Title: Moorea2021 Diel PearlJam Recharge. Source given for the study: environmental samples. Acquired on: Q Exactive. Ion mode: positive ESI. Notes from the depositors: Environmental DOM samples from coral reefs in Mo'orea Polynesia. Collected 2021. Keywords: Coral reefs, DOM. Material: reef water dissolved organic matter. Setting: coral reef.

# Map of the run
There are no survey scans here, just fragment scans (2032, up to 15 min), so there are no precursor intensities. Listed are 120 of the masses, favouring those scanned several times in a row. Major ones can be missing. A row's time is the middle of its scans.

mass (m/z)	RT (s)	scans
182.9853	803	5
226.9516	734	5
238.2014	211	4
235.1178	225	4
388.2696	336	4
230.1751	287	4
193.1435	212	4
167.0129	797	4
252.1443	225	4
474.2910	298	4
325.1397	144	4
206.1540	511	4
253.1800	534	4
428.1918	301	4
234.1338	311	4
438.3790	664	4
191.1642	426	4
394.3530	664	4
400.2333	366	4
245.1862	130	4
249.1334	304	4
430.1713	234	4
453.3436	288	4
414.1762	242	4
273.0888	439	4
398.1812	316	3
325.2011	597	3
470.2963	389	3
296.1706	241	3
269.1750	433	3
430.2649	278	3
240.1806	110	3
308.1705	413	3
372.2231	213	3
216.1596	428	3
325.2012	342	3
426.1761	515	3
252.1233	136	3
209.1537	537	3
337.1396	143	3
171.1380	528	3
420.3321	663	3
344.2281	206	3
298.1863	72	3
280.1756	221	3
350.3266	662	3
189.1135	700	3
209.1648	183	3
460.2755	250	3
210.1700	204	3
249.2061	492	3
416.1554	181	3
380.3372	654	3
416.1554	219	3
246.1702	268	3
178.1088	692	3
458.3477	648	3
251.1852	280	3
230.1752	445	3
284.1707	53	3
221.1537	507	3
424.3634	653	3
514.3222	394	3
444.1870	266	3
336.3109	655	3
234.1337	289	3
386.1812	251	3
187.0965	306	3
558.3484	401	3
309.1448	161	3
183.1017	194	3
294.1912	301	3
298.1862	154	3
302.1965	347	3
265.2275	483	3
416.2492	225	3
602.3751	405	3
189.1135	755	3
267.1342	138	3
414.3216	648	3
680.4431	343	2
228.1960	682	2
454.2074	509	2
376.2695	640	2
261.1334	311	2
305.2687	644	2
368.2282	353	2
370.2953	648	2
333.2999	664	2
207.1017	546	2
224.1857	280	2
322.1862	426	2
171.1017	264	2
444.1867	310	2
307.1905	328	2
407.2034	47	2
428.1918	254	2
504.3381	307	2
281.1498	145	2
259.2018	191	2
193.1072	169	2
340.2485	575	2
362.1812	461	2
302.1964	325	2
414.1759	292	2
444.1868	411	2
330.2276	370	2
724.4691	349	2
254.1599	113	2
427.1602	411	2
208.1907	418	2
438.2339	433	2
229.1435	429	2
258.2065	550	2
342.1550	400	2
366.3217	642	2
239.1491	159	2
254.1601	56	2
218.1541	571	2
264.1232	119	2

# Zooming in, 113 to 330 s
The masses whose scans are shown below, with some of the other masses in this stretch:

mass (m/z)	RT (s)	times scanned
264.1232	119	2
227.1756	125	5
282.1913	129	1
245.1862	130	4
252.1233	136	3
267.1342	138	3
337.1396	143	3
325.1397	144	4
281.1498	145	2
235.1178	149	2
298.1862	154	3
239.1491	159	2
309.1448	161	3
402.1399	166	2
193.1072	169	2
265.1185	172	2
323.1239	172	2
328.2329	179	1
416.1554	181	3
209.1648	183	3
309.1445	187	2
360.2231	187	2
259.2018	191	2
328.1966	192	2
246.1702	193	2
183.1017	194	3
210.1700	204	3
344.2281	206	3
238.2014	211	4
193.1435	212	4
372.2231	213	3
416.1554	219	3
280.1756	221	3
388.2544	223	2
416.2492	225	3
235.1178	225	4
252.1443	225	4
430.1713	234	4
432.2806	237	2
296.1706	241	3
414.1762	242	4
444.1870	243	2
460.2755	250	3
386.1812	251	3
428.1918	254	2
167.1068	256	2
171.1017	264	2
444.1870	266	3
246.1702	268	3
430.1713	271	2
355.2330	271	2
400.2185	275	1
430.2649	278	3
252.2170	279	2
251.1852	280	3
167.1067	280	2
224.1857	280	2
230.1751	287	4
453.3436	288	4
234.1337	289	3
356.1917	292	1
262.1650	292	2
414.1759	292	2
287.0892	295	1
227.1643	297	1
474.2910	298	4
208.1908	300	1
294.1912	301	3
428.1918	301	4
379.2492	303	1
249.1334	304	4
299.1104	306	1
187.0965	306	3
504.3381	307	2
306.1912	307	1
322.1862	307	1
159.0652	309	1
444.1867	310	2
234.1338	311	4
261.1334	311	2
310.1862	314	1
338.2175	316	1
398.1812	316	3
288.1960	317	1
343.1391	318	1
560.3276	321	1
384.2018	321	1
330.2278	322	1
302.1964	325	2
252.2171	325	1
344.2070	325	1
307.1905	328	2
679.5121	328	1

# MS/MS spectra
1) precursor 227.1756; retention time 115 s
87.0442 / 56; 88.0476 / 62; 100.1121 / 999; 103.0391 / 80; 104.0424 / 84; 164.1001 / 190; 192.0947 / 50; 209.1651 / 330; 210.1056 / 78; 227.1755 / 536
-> Ion C12H23N2O2+, likely [M+H]+ of C12H22N2O2; structure open. A better scan would help confirm this.
Peak formulas, by exact mass:
  87.0442 C4H7O2+ (loss of C8H16N2)
  100.1121 C6H14N+ (loss of C6H9NO2)
  209.1651 C12H21N2O+ (loss of H2O)
  227.1755 precursor

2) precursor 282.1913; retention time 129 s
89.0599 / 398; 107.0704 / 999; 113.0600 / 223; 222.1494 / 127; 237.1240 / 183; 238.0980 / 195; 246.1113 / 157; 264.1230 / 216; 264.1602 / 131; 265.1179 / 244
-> Best ion formula, uncertain: C12H28NO6+. This ion alone may not settle the call.
Peak formulas, by exact mass:
  89.0599 C4H9O2+ (loss of C8H19NO4)
  107.0704 C4H11O3+ (loss of C8H17NO3)
  113.0600 C6H9O2+

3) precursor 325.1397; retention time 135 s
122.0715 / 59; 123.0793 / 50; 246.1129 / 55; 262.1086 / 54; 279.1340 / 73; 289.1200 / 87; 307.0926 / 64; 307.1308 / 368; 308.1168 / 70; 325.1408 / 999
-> Ion formula C15H21N2O6+; adduct and structure open. A better scan would help confirm this.

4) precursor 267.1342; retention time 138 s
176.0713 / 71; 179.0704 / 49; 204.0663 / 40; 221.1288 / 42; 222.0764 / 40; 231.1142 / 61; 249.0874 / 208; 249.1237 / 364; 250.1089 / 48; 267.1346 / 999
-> Best ion formula, uncertain: C13H19N2O4+.
Peak formulas, by exact mass:
  176.0713 C10H10NO2+ (loss of C3H9NO2)
  179.0704 C10H11O3+ (loss of C3H8N2O)
  204.0663 C11H10NO3+
  221.1288 C12H17N2O2+ (loss of CH2O2)
  222.0764 C11H12NO4+ (loss of C2H7N)
  249.1237 C13H17N2O3+ (loss of H2O)
  267.1346 precursor

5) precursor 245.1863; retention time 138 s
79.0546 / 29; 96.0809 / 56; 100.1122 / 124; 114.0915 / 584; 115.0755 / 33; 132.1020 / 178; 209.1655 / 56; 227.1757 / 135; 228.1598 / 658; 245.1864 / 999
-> [M+H]+ of C12H24N2O3, probably N-(6-aminohexanoyl)-6-aminohexanoic acid, NCCCCCC(=O)NCCCCCC(=O)O.
Peak formulas, by exact mass:
  79.0546 C6H7+
  96.0809 C6H10N+ (loss of C6H15NO3)
  100.1122 C6H14N+ (loss of C6H11NO3)
  114.0915 C6H12NO+ from *C(=O)CCCCCN
  115.0755 C6H11O2+ from *CCCCCC(=O)O
  132.1020 C6H14NO2+ from *NCCCCCC(=O)O
  209.1655 C12H21N2O+ (loss of 2 H2O)
  227.1757 C12H23N2O2+ (loss of H2O)
  228.1598 C12H22NO3+ (loss of NH3)
  245.1864 precursor
Ranked candidates for C12H24N2O3 [M+H]+:
  0.74 N-(6-aminohexanoyl)-6-aminohexanoic acid, NCCCCCC(=O)NCCCCCC(=O)O
  0.26 something else

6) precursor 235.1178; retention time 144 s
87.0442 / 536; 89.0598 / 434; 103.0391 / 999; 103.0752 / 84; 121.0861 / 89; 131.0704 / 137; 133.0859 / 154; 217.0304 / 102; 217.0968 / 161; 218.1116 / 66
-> Ion C10H19O6+, likely [M+H]+ of C10H18O6; structure open.
Peak formulas, by exact mass:
  87.0442 C4H7O2+ (loss of C6H12O4)
  89.0598 C4H9O2+ (loss of C6H10O4)
  103.0391 C4H7O3+ (loss of C6H12O3)
  103.0752 C5H11O2+ (loss of C5H8O4)
  121.0861 C5H13O3+ (loss of C5H6O3)
  131.0704 C6H11O3+ (loss of C4H8O3)
  133.0859 C6H13O3+ (loss of C4H6O3)

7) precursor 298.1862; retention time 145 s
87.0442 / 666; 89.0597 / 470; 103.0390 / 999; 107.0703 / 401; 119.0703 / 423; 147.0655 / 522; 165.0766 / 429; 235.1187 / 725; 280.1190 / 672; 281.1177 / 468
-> Ion C12H28NO7+, likely [M+NH4]+ of C12H24O7; structure open.
Peak formulas, by exact mass:
  87.0442 C4H7O2+
  89.0597 C4H9O2+
  103.0390 C4H7O3+
  107.0703 C4H11O3+ (loss of C8H17NO4)
  119.0703 C5H11O3+ (loss of C7H17NO4)
  147.0655 C6H11O4+
  165.0766 C6H13O5+ (loss of C6H15NO2)
  235.1187 C10H19O6+

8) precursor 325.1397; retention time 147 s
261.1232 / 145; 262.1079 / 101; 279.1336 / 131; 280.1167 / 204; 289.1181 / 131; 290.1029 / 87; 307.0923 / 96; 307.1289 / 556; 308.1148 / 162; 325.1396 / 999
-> Ion C15H21N2O6+, likely [M+H]+ of C15H20N2O6; structure open.
Peak formulas, by exact mass:
  261.1232 C14H17N2O3+ (loss of CH2O2 + H2O)
  262.1079 C14H16NO4+ (loss of CH5NO2)
  279.1336 C14H19N2O4+ (loss of CH2O2)
  289.1181 C15H17N2O4+ (loss of 2 H2O)
  290.1029 C15H16NO5+ (loss of H2O + NH3)
  307.1289 C15H19N2O5+ (loss of H2O)
  325.1396 precursor

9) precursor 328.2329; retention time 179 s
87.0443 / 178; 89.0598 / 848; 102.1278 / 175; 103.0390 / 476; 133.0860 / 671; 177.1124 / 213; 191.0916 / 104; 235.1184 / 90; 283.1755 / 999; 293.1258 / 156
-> Ion C14H34NO7+, likely [M+NH4]+ of C14H30O7; structure open.
Peak formulas, by exact mass:
  87.0443 C4H7O2+
  89.0598 C4H9O2+
  103.0390 C4H7O3+
  133.0860 C6H13O3+
  177.1124 C8H17O4+
  283.1755 C12H27O7+ (loss of C2H7N)

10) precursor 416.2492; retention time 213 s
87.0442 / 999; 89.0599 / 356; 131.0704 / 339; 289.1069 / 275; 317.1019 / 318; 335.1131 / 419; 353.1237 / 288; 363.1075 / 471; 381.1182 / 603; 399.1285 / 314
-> Ion C17H38NO10+, likely [M+NH4]+ of C17H34O10; structure open. Some main peaks are unassigned, so the spectrum may be mixed.

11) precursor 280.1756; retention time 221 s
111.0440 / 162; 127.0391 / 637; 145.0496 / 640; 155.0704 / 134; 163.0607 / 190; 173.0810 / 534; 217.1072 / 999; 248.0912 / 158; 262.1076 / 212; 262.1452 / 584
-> Ion C12H26NO6+, likely [M+NH4]+ of C12H22O6; structure open.
Peak formulas, by exact mass:
  111.0440 C6H7O2+
  127.0391 C6H7O3+
  145.0496 C6H9O4+
  163.0607 C6H11O5+ (loss of C6H15NO)
  217.1072 C10H17O5+

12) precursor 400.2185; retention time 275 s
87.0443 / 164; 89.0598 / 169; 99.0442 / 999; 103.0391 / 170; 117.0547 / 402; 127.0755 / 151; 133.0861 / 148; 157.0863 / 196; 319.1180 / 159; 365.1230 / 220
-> Ion C16H34NO10+, likely [M+NH4]+ of C16H30O10; structure open.
Peak formulas, by exact mass:
  87.0443 C4H7O2+
  89.0598 C4H9O2+
  99.0442 C5H7O2+
  103.0391 C4H7O3+
  117.0547 C5H9O3+
  127.0755 C7H11O2+
  133.0861 C6H13O3+
  157.0863 C8H13O3+

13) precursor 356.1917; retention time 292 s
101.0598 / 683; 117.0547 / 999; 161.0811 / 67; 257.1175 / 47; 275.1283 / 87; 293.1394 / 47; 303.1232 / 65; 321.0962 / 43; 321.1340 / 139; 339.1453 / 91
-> [M+NH4]+ of C14H26O9; a weak lead is COC(=O)COCCOCCOCCOCCOCC(=O)OC or something close to it.
Peak formulas, by exact mass:
  101.0598 C5H9O2+
  117.0547 C5H9O3+
  161.0811 C7H13O4+ (loss of C7H17NO5)
Ranked candidates for C14H26O9 [M+NH4]+:
  0.08 COC(=O)COCCOCCOCCOCCOCC(=O)OC
  0.05 O=C(O)CCOCCOCCOCCOCCOCCC(=O)O
  0.87 something else

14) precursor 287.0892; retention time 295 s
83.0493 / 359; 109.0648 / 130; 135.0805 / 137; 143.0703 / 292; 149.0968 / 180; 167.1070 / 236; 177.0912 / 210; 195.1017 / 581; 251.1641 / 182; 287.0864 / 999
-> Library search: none. No formula scored well. Small ions: 167.1070 C10H15O2+, 143.0703 C7H11O3+, 135.0805 C9H11O+, 109.0648 C7H9O+, 83.0493 C5H7O+.

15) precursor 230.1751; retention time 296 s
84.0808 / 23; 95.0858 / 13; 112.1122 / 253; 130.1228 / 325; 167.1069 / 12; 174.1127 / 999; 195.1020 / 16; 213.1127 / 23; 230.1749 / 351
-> [M+H]+ of C12H23NO3, probably Icaridin, CCC(C)OC(=O)N1CCCCC1CCO.
Peak formulas, by exact mass:
  112.1122 C7H14N+ (loss of C5H10O3)
  130.1228 C7H16NO+ from *N1CCCCC1CCO
  174.1127 C8H16NO3+ from *OC(=O)N1CCCCC1CCO
  230.1749 precursor
Ranked candidates for C12H23NO3 [M+H]+:
  0.81 Icaridin, CCC(C)OC(=O)N1CCCCC1CCO
  0.19 something else

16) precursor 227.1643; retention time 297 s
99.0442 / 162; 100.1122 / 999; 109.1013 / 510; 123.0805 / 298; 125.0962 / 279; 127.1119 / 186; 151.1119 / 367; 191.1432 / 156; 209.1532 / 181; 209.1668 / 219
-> Ion C13H23O3+, likely [M+H]+ of C13H22O3; structure open.
Peak formulas, by exact mass:
  99.0442 C5H7O2+ (loss of C8H16O)
  109.1013 C8H13+ (loss of C5H10O3)
  123.0805 C8H11O+ (loss of C5H12O2)
  125.0962 C8H13O+ (loss of C5H10O2)
  127.1119 C8H15O+ (loss of C5H8O2)
  151.1119 C10H15O+ (loss of C3H8O2)
  191.1432 C13H19O+ (loss of 2 H2O)
  209.1532 C13H21O2+ (loss of H2O)
Ranked candidates for C13H22O3 [M+H]+:
  0.19 6,6-dimethyl-2,5,10-undecanetrione, CC(=O)CCCC(C)(C)C(=O)CCC(C)=O
  0.81 something else

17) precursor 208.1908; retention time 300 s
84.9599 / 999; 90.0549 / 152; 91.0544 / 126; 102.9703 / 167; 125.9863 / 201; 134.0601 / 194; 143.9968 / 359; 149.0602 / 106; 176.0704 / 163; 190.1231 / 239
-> Best ion formula, uncertain: C10H26NO3+. This spectrum alone may not be enough to confirm it.

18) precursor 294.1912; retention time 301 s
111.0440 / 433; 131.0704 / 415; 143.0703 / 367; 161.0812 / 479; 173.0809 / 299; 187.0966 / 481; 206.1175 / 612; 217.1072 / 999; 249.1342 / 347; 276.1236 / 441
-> Best ion formula, uncertain: C13H28NO6+.
Peak formulas, by exact mass:
  111.0440 C6H7O2+
  131.0704 C6H11O3+ (loss of C7H17NO3)
  143.0703 C7H11O3+
  161.0812 C7H13O4+ (loss of C6H15NO2)
  206.1175 C12H16NO2+
  217.1072 C10H17O5+
  249.1342 C11H21O6+ (loss of C2H7N)

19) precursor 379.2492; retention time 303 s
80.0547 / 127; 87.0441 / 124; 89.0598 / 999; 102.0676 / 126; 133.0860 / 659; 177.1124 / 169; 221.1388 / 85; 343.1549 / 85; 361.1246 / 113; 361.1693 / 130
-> Best ion formula, uncertain: C22H35O5+.
Peak formulas, by exact mass:
  87.0441 C4H7O2+

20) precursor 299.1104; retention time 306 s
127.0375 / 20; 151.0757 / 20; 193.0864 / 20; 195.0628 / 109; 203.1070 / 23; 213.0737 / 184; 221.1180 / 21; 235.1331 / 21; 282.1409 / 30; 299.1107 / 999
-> Best ion formula, uncertain: C12H20NaO7+.
Peak formulas, by exact mass:
  127.0375 C4H8NaO3+ (loss of C8H12O4)
  151.0757 C9H11O2+
  193.0864 C11H13O3+
  195.0628 C8H12NaO4+ (loss of C4H8O3)
  213.0737 C8H14NaO5+ (loss of C4H6O2)
  299.1107 precursor

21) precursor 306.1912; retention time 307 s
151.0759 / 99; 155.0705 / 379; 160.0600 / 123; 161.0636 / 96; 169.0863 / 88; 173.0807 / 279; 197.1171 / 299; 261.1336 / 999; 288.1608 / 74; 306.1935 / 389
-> Ion C14H28NO6+, likely [M+NH4]+ of C14H24O6; structure open.
Peak formulas, by exact mass:
  151.0759 C9H11O2+
  155.0705 C8H11O3+
  160.0600 C6H10NO4+ (loss of C8H18O2)
  173.0807 C8H13O4+ (loss of C6H15NO2)
  197.1171 C11H17O3+
  261.1336 C12H21O6+ (loss of C2H7N)
  306.1935 precursor

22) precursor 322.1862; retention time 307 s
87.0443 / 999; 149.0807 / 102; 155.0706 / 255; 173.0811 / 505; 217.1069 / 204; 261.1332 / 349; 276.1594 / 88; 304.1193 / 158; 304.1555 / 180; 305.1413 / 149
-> Ion C14H28NO7+, likely [M+NH4]+ of C14H24O7; structure open.
Peak formulas, by exact mass:
  87.0443 C4H7O2+
  149.0807 C6H13O4+ (loss of C8H15NO3)
  155.0706 C8H11O3+
  173.0811 C8H13O4+ (loss of C6H15NO3)
  217.1069 C10H17O5+ (loss of C4H11NO2)
  261.1332 C12H21O6+ (loss of C2H7NO)

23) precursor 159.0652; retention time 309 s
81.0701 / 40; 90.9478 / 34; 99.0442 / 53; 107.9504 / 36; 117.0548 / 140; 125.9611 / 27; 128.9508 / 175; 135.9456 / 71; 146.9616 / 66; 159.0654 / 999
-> Best ion formula, uncertain: C7H11O4+. A better scan would help confirm this.

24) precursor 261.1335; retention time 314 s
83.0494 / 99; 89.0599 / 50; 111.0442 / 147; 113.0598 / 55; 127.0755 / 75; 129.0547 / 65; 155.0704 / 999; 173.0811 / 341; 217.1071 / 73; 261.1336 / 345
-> Reads as magnesium adduct ion (MgC12H19N3O2+).

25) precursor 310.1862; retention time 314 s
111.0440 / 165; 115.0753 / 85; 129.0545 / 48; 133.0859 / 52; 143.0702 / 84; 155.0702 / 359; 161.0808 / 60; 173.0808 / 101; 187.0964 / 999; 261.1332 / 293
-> Ion C13H28NO7+, likely [M+NH4]+ of C13H24O7; structure open. Some main peaks are unassigned, so the spectrum may be mixed.

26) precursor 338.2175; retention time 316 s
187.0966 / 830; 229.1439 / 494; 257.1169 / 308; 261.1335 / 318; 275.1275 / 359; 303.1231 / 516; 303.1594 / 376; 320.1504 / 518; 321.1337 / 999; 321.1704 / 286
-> Best ion formula, uncertain: C15H32NO7+. This spectrum alone may not be enough to confirm it. Some main peaks are unassigned, so the spectrum may be mixed.

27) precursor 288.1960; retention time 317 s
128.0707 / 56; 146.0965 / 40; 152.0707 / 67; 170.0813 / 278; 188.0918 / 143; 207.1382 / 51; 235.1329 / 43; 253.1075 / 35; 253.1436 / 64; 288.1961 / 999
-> Best ion formula, uncertain: C18H26NO2+.

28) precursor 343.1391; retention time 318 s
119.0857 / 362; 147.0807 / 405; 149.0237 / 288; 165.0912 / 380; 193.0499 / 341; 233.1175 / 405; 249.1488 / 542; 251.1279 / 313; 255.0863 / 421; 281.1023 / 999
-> [M+H]+ of C16H22O8; a weak lead is bis[2-(2-hydroxyethoxy)ethyl] benzene-1,4-dicarboxylate, O=C(OCCOCCO)c1ccc(C(=O)OCCOCCO)cc1 or something close to it.
Peak formulas, by exact mass:
  119.0857 C9H11+
  147.0807 C10H11O+ (loss of C6H12O7)
  149.0237 C8H5O3+ (loss of C8H18O5)
  165.0912 C10H13O2+ (loss of C6H10O6)
  193.0499 C10H9O4+ (loss of C6H14O4)
  233.1175 C14H17O3+ (loss of C2H6O5)
  251.1279 C14H19O4+ (loss of C2H4O4)
  255.0863 C12H15O6+ (loss of C4H8O2)
  281.1023 C14H17O6+ (loss of C2H6O2)
Ranked candidates for C16H22O8 [M+H]+:
  0.27 bis[2-(2-hydroxyethoxy)ethyl] benzene-1,4-dicarboxylate, O=C(OCCOCCO)c1ccc(C(=O)OCCOCCO)cc1
  0.06 bis[2-(2-hydroxyethoxy)ethyl] benzene-1,3-dicarboxylate, O=C(OCCOCCO)c1cccc(C(=O)OCCOCCO)c1
  0.67 something else

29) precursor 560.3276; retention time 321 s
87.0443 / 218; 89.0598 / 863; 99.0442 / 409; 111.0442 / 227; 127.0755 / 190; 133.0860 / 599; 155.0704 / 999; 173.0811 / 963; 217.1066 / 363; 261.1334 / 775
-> [M+NH4]+ of C24H46O13; a weak lead is O=C(O)CCCCC(=O)OCCOCCOCCOCCOCCOCCOCCOCCOCCO or something close to it.
Peak formulas, by exact mass:
  87.0443 C4H7O2+
  89.0598 C4H9O2+
  99.0442 C5H7O2+
  111.0442 C6H7O2+
  127.0755 C7H11O2+
  133.0860 C6H13O3+
  155.0704 C8H11O3+
  173.0811 C8H13O4+
  217.1066 C10H17O5+
  261.1334 C12H21O6+
Ranked candidates for C24H46O13 [M+NH4]+:
  0.41 O=C(O)CCCCC(=O)OCCOCCOCCOCCOCCOCCOCCOCCOCCO
  0.59 something else

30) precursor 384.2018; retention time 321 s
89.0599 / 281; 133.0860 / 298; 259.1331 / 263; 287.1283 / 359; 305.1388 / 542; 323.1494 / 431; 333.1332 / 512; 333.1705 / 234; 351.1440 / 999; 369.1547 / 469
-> Ion formula C19H30NO7+; adduct and structure open. A better scan would help confirm this.

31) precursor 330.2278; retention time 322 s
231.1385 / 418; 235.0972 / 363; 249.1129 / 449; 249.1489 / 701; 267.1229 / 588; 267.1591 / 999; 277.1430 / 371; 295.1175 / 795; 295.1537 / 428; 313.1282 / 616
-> [M+NH4]+ of C17H28O5; a weak lead is Arteether, CCOC1OC2OC3(C)CCC4C(C)CCC(C1C)C24OO3 or something close to it. Some main peaks are unassigned, so the spectrum may be mixed.

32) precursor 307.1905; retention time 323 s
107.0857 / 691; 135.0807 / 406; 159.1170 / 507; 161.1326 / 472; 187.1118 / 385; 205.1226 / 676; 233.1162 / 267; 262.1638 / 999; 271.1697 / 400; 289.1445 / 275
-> Ion formula C18H27O4+; adduct and structure open.
Peak formulas, by exact mass:
  107.0857 C8H11+
  135.0807 C9H11O+ (loss of C9H16O3)
  159.1170 C12H15+ (loss of C6H12O4)
  161.1326 C12H17+ (loss of C6H10O4)
  187.1118 C13H15O+ (loss of C5H12O3)
  205.1226 C13H17O2+ (loss of C5H10O2)
  271.1697 C18H23O2+ (loss of 2 H2O)

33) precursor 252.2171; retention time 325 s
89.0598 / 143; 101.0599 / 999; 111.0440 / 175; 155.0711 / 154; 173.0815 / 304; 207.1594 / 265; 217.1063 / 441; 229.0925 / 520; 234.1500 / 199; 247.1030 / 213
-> Ion C12H30NO4+, likely [M+NH4]+ of C12H26O4; structure open.

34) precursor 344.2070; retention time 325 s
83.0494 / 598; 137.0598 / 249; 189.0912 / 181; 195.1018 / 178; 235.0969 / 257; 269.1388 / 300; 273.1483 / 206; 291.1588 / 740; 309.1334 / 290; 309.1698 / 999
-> Ion C17H30NO6+, likely [M+NH4]+ of C17H26O6; structure open.
Peak formulas, by exact mass:
  83.0494 C5H7O+
  137.0598 C8H9O2+
  189.0912 C12H13O2+
  195.1018 C11H15O3+ (loss of C6H15NO3)
  269.1388 C14H21O5+ (loss of C3H9NO)
  273.1483 C17H21O3+
  291.1588 C17H23O4+ (loss of 2 H2O + NH3)
  309.1698 C17H25O5+ (loss of H2O + NH3)

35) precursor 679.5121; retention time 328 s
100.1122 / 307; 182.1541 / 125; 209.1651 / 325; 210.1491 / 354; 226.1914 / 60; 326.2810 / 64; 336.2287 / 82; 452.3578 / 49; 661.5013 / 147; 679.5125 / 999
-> [M+H]+ of C36H66N6O6; a weak lead is O=C1CCCCC(=O)NCCCCCCNC(=O)CCCCC(=O)NCCCCCCNC(=O)CCCCC(=O)NCCCCCCN1 or something close to it.
Peak formulas, by exact mass:
  100.1122 C6H14N+
  182.1541 C11H20NO+
  209.1651 C12H21N2O+
  210.1491 C12H20NO2+
  226.1914 C12H24N3O+
  326.2810 C18H36N3O2+
  336.2287 C18H30N3O3+
  661.5013 C36H65N6O5+ (loss of H2O)
  679.5125 precursor
Ranked candidates for C36H66N6O6 [M+H]+:
  0.35 O=C1CCCCC(=O)NCCCCCCNC(=O)CCCCC(=O)NCCCCCCNC(=O)CCCCC(=O)NCCCCCCN1
  0.65 something else

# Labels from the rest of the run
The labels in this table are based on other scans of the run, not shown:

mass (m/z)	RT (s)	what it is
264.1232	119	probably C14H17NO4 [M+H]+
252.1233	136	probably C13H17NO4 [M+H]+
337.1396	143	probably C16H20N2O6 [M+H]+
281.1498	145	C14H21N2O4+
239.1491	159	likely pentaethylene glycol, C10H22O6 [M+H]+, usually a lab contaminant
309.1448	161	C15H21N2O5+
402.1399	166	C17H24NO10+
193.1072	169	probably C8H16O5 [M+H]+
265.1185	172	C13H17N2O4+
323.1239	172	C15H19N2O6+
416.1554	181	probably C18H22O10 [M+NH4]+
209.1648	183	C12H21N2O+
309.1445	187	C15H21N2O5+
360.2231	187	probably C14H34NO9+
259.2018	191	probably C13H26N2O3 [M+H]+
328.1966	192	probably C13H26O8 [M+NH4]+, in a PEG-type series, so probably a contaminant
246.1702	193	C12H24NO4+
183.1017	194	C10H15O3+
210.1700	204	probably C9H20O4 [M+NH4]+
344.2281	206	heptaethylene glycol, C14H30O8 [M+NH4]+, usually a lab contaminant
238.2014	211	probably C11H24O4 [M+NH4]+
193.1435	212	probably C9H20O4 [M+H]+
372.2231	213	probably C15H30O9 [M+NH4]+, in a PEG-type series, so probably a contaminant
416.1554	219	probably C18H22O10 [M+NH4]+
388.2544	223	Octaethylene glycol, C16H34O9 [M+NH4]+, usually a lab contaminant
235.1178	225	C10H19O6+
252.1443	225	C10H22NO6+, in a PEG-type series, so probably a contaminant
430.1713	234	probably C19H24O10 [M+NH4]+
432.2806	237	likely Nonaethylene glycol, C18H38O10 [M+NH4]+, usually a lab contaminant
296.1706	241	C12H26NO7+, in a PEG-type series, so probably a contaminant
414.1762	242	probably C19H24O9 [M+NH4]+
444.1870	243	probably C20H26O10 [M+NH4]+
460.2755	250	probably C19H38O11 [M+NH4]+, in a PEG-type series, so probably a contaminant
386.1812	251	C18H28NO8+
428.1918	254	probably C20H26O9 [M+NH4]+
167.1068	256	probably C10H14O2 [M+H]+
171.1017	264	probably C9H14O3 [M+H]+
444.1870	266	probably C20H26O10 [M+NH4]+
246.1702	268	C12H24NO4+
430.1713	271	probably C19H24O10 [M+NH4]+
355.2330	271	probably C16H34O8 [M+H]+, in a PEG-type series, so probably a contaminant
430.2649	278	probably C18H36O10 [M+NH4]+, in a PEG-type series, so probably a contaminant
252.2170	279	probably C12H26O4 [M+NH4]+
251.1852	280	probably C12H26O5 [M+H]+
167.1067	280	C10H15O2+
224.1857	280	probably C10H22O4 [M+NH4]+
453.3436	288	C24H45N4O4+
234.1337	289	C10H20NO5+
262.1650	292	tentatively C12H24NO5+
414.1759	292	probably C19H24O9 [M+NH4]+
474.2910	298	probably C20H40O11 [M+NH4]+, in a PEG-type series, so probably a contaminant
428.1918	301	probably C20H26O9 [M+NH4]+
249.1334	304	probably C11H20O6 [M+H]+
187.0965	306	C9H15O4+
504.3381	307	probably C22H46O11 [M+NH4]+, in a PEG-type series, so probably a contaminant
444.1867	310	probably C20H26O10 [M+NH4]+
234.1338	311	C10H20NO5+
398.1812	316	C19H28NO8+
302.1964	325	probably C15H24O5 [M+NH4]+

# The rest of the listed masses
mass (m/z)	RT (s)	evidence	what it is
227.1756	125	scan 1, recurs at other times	probably C12H22N2O2 [M+H]+ (perhaps background, or a peak's tail)
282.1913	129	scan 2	tentatively C12H28NO6+
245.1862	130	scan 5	likely N-(6-aminohexanoyl)-6-aminohexanoic acid, C12H24N2O3 [M+H]+, usually a lab contaminant
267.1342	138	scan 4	tentatively C13H19N2O4+
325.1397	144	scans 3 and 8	probably C15H20N2O6 [M+H]+
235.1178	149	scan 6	probably C10H18O6 [M+H]+
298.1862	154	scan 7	probably C12H24O7 [M+NH4]+
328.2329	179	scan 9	probably C14H30O7 [M+NH4]+
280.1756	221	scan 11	probably C12H22O6 [M+NH4]+
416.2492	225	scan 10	probably C17H34O10 [M+NH4]+ (the spectrum may be mixed), in a PEG-type series, so probably a contaminant
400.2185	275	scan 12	probably C16H30O10 [M+NH4]+
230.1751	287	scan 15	likely Icaridin, C12H23NO3 [M+H]+
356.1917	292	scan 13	tentatively COC(=O)COCCOCCOCCOCCOCC(=O)OC or an isomer, C14H26O9 [M+NH4]+, usually a lab contaminant
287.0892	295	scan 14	unassigned
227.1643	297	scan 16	probably C13H22O3 [M+H]+
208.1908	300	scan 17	tentatively C10H26NO3+
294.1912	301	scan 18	tentatively C13H28NO6+
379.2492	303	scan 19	tentatively C22H35O5+
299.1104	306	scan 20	tentatively C12H20NaO7+
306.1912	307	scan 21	probably C14H24O6 [M+NH4]+
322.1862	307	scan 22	probably C14H24O7 [M+NH4]+
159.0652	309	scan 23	tentatively C7H11O4+
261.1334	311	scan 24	probably a magnesium adduct ion
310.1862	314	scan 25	probably C13H24O7 [M+NH4]+ (the spectrum may be mixed)
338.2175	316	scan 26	tentatively C15H32NO7+ (the spectrum may be mixed)
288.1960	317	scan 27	tentatively C18H26NO2+
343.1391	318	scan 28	tentatively bis[2-(2-hydroxyethoxy)ethyl] benzene-1,4-dicarboxylate or an isomer, C16H22O8 [M+H]+, usually a lab contaminant
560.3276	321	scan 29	tentatively O=C(O)CCCCC(=O)OCCOCCOCCOCCOCCOCCOCCOCCOCCO or an isomer, C24H46O13 [M+NH4]+, usually a lab contaminant
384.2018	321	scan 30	probably C19H30NO7+
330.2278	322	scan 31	tentatively Arteether or an isomer, C17H28O5 [M+NH4]+ (the spectrum may be mixed)
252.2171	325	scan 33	probably C12H26O4 [M+NH4]+
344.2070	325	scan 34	probably C17H26O6 [M+NH4]+
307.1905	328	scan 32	C18H27O4+
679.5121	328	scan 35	tentatively O=C1CCCCC(=O)NCCCCCCNC(=O)CCCCC(=O)NCCCCCCNC(=O)CCCCC(=O)NCCCCCCN1 or an isomer, C36H66N6O6 [M+H]+, usually a lab contaminant